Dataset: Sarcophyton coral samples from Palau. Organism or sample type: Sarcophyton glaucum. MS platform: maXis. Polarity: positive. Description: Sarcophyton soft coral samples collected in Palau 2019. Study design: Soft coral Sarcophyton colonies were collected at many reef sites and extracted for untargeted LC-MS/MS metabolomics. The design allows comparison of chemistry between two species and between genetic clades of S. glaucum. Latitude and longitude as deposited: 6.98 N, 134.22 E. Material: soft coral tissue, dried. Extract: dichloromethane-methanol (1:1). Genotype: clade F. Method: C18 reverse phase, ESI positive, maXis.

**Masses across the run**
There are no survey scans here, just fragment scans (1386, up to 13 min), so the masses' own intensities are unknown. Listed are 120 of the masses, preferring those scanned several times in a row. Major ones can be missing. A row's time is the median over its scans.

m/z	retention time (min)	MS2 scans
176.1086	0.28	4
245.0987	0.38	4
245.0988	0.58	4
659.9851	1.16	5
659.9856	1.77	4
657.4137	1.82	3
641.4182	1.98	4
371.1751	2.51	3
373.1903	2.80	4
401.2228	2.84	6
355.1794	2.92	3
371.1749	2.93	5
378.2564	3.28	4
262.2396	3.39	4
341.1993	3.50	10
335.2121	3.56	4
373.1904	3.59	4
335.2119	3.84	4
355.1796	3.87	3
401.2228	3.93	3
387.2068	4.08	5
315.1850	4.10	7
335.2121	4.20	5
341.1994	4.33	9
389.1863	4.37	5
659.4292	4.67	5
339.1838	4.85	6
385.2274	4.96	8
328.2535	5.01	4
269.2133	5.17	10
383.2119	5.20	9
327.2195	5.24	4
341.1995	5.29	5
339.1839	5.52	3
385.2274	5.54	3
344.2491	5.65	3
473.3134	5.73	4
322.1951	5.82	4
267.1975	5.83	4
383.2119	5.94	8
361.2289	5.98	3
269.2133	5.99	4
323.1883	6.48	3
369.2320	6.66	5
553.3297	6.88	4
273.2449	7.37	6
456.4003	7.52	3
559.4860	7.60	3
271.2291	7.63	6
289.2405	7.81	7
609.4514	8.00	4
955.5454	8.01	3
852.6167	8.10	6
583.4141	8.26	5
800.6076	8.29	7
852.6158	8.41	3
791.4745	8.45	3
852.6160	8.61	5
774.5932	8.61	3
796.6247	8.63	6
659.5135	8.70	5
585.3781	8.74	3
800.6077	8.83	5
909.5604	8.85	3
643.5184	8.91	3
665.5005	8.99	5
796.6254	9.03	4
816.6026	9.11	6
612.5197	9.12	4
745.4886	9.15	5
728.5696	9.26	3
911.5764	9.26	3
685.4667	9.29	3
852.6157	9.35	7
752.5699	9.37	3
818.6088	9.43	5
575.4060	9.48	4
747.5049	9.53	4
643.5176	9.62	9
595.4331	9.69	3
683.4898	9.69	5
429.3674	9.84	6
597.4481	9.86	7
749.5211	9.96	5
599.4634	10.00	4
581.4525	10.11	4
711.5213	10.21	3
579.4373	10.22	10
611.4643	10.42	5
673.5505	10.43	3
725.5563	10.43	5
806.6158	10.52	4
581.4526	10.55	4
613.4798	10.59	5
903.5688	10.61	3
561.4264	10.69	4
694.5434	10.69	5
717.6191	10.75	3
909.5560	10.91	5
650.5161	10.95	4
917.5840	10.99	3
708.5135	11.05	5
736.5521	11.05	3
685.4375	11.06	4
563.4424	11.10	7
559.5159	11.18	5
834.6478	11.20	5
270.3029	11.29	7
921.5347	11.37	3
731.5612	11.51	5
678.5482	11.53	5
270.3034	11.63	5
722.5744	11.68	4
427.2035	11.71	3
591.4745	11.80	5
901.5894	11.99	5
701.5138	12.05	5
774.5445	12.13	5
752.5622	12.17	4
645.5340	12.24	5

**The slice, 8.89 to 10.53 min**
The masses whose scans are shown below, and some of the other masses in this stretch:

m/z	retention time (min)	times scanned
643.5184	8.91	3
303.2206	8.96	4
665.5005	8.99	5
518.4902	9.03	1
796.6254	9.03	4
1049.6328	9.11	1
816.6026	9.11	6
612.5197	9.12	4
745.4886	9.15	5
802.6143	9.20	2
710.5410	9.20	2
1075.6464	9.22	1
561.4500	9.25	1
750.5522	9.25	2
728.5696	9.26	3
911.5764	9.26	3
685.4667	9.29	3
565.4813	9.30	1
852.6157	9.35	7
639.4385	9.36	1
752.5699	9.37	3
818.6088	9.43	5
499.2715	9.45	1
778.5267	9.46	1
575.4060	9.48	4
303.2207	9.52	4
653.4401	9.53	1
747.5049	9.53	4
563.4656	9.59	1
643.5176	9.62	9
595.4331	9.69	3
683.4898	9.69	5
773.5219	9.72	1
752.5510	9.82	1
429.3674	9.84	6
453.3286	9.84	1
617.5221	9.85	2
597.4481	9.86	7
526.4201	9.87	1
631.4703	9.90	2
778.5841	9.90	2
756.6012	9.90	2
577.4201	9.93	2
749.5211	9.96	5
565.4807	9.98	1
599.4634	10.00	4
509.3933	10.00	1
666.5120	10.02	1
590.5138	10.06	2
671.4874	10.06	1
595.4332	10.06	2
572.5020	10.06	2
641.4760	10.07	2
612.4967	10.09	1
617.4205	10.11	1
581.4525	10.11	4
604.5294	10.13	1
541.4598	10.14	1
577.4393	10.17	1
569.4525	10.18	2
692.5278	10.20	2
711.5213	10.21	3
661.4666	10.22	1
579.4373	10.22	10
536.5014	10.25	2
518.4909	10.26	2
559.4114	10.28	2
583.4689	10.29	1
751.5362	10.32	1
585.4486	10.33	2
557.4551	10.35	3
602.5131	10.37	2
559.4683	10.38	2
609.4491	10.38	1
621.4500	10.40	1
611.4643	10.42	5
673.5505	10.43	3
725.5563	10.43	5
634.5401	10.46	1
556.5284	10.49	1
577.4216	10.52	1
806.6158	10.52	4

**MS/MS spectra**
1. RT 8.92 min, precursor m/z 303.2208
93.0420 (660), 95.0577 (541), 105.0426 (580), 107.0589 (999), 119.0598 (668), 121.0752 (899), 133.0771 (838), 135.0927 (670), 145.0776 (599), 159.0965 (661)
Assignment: No confident match or formula.

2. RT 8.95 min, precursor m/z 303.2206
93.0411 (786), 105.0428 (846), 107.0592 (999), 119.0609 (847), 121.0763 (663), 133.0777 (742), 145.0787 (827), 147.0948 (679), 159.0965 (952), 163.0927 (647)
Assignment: No annotation.

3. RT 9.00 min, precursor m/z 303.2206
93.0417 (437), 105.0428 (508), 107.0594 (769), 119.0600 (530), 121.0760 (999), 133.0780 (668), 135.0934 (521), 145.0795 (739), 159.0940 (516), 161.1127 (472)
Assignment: Not annotated.

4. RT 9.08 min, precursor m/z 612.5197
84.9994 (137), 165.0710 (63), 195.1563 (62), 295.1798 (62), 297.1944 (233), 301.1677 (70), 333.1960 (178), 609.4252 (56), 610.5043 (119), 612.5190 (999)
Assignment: Not annotated.

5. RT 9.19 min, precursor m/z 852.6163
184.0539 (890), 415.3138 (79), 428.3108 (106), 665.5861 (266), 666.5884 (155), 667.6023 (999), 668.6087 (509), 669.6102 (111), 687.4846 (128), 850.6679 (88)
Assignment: Ion formula probably C48H87NO9P+. Estimated probability 0.52.
Peak formulas, by exact mass: m/z 668.6087 C41H83NO3P+ (loss of C7H4O6); m/z 667.6023 C45H79O3+ (loss of C3H8NO6P)

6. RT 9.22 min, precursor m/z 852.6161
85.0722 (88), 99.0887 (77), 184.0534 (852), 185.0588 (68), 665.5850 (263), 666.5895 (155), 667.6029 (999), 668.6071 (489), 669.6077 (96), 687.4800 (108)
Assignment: Ion formula probably C48H87NO9P+.

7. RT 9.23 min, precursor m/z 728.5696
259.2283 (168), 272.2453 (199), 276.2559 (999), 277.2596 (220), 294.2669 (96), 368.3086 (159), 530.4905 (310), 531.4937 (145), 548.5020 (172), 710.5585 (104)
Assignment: Ion formula probably C41H78NO9+. A better scan would help confirm this.

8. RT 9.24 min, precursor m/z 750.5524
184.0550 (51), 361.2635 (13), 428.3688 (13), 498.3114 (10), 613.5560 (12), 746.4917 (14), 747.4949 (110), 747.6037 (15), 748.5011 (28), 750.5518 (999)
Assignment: Ion formula probably C41H77NNaO9+. Another ion of the same compound would help confirm this.

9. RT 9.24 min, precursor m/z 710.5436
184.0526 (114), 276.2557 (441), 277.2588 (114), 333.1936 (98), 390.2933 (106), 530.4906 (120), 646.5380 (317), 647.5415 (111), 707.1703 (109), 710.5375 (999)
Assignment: No confident match or formula.

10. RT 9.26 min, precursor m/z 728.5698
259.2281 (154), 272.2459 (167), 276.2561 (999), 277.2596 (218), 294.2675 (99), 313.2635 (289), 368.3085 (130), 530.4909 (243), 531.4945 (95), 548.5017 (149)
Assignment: Ion formula probably C41H78NO9+. A better scan would help confirm this. Some main peaks are unassigned, so the spectrum may be mixed.

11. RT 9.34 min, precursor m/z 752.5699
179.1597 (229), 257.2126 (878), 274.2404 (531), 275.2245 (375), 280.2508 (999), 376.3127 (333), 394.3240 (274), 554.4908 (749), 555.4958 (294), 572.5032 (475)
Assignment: Mass differences fit C6H12O6 to 572.5032.

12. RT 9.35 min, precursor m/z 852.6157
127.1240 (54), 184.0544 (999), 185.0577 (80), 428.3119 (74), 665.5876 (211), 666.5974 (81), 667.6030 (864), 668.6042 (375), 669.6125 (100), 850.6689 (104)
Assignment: Ion formula probably C48H87NO9P+. Estimated probability 0.52.
Peak formulas, by exact mass: m/z 667.6030 C45H79O3+ (loss of C3H8NO6P); m/z 666.5974 C41H81NO3P+ (loss of C7H6O6); m/z 665.5876 C45H77O3+ (loss of C3H10NO6P); m/z 428.3119 C20H47NO6P+

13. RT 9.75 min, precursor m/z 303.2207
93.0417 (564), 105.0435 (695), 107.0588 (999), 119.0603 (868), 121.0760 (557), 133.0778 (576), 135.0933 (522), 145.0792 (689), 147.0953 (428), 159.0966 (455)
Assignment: Unknown.

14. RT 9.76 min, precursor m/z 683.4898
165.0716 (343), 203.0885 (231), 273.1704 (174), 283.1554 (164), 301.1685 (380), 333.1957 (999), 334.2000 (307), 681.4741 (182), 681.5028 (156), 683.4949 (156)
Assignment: No confident match or formula.

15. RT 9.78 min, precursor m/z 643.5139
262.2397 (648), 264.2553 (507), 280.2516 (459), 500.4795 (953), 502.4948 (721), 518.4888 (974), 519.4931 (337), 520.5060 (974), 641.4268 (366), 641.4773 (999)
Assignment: Mass differences fit C2H8NO4P to 502.4948.

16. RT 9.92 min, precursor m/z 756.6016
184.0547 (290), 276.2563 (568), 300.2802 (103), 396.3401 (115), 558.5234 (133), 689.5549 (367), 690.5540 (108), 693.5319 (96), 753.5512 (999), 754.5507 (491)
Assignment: Ion formula probably C43H82NO9+. A better scan would help confirm this. Some main peaks are unassigned, so the spectrum may be mixed.

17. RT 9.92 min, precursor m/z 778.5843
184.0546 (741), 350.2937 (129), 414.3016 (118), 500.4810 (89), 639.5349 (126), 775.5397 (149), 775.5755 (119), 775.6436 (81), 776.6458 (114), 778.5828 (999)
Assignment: Ion formula probably C43H81NNaO9+. Another ion of the same compound would help confirm this.

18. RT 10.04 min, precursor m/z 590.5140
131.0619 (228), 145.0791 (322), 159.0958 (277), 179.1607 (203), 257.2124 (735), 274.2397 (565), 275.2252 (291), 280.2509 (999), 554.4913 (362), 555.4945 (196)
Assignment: Mass differences fit 2 H2O to 554.4913.

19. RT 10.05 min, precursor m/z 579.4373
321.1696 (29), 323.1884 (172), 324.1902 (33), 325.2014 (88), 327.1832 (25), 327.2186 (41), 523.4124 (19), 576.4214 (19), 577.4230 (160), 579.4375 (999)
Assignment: Candidate ion formulas, none certain: C33H59N2O6+, score 0.14.

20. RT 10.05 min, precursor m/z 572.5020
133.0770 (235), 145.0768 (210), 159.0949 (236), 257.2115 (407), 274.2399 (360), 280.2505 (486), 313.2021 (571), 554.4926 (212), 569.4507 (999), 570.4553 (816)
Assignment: Unassigned.

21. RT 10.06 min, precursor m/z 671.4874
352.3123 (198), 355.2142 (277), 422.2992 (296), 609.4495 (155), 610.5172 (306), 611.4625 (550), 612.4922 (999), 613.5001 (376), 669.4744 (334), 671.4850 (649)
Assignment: Ion C39H68NaO7+, likely [M+Na]+ of C39H68O7; structure open.

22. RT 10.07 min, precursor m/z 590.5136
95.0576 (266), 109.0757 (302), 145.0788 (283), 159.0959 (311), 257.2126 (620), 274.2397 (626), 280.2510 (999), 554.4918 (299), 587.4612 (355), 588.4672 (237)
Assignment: Mass differences fit 2 H2O to 554.4918. Small ions: 109.0757 C6H9N2+.

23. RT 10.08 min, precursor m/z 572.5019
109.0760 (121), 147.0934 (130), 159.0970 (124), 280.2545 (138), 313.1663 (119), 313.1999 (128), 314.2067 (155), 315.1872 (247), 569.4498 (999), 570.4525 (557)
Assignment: Small ions: 109.0760 C6H9N2+.

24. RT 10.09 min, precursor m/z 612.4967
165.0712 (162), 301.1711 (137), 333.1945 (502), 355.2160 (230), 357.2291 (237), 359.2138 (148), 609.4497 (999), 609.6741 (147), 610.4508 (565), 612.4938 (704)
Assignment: Not annotated.

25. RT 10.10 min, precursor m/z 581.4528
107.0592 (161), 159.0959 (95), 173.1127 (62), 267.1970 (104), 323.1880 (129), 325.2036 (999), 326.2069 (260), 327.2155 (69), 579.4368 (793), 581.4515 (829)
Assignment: No annotation.

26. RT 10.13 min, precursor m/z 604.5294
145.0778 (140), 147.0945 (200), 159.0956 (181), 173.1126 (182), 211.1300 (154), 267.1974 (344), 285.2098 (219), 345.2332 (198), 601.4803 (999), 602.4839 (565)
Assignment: No annotation.

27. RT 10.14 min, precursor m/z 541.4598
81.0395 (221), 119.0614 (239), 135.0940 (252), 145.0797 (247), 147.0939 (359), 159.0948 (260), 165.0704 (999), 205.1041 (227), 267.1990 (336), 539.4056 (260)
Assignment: Small ions: 165.0704 C13H9+.

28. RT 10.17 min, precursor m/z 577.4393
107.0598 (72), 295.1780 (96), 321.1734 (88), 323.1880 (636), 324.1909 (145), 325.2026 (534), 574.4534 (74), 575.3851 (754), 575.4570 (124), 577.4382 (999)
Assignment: Small ions: 107.0598 C6H7N2+.

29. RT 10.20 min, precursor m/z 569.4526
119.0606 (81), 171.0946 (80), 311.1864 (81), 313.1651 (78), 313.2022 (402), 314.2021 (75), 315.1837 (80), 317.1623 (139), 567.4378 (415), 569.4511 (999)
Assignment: Small ions: 119.0606 C7H7N2+.

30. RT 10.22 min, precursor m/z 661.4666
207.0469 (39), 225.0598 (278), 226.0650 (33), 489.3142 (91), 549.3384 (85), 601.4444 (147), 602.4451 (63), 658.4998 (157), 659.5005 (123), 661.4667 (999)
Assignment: Ion formula probably C37H66NaO8+. Estimated probability 0.59.
Peak formulas, by exact mass: m/z 661.4667 C37H66NaO8+ (precursor); m/z 601.4444 C35H62NaO6+ (loss of C2H4O2); m/z 549.3384 C29H50NaO8+ (loss of C8H16); m/z 225.0598 C7H13O8+; m/z 207.0469 C5H12NaO7+

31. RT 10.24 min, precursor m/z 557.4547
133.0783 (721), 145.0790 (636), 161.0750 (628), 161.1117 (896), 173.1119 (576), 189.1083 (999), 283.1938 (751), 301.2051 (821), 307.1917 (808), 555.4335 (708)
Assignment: No confident match or formula.

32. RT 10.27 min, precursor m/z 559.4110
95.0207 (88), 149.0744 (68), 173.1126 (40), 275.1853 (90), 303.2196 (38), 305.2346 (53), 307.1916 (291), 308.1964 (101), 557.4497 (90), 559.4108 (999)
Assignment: No annotation.

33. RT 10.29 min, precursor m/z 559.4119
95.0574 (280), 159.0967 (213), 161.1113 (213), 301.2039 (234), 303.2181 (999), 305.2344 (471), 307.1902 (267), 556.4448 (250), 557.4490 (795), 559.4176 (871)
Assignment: Not annotated.

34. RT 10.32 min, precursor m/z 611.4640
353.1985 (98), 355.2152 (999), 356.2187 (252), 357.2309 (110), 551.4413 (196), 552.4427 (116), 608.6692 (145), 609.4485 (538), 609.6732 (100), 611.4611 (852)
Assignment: Mass differences fit C2H4O2 to 551.4413.

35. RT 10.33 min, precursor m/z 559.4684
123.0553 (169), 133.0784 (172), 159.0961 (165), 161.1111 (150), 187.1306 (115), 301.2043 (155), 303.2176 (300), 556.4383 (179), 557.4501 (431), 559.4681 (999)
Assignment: Small ions: 123.0553 C6H7N2O+.

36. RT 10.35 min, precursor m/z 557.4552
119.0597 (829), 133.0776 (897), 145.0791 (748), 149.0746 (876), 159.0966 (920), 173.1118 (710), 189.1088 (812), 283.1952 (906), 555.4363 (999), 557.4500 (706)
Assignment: No annotation.

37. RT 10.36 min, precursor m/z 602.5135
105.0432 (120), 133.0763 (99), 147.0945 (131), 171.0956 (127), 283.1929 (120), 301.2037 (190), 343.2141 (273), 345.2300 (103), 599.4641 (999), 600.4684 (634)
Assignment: Unassigned.

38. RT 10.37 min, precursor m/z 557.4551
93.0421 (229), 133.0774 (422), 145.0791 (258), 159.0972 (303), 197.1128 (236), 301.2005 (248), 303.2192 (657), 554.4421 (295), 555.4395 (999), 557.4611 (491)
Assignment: Unassigned.

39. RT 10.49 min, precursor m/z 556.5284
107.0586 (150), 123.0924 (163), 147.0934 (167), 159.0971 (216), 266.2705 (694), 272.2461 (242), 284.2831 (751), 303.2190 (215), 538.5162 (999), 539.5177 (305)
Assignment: Mass differences fit H2O to 538.5162.

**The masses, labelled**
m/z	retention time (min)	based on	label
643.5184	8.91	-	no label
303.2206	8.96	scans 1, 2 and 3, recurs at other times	no label (perhaps background, or a peak's tail)
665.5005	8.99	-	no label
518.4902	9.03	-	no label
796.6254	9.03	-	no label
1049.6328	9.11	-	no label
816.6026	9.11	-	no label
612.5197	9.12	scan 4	no label
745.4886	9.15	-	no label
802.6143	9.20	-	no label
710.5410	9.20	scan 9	no label
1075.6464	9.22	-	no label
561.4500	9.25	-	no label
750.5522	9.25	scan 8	tentatively C41H77NNaO9+
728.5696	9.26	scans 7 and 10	tentatively C41H78NO9+
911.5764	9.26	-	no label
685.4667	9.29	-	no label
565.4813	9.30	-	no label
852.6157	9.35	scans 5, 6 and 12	tentatively C48H87NO9P+
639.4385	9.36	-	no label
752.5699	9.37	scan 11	no label
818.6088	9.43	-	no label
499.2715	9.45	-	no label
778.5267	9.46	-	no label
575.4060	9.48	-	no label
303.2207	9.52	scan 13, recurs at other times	no label (perhaps background, or a peak's tail)
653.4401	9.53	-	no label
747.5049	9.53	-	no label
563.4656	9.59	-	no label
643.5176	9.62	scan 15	no label
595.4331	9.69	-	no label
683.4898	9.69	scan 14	no label
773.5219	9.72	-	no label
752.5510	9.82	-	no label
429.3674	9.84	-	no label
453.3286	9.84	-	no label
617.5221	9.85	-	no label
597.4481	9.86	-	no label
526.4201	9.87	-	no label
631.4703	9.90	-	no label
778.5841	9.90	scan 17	tentatively C43H81NNaO9+
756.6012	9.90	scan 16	tentatively C43H82NO9+ (the spectrum may be mixed)
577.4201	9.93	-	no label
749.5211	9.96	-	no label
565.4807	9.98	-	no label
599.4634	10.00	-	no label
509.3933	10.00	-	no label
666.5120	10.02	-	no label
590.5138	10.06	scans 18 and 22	no label
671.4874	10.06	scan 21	probably C39H68O7 [M+Na]+
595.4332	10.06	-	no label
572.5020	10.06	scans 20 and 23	no label
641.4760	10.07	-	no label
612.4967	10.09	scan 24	no label
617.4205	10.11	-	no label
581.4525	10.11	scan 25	no label
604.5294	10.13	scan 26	no label
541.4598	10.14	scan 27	no label
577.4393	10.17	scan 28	no label
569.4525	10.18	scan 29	no label
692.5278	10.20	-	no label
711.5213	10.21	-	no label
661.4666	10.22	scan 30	tentatively C37H66NaO8+
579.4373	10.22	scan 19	no label
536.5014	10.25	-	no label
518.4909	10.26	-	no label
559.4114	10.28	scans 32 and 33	no label
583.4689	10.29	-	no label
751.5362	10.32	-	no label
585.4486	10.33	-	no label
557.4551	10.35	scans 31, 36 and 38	no label
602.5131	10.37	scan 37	no label
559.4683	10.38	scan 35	no label
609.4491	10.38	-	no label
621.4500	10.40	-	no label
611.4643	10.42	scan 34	no label
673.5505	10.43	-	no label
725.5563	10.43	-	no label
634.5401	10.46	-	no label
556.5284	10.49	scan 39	no label
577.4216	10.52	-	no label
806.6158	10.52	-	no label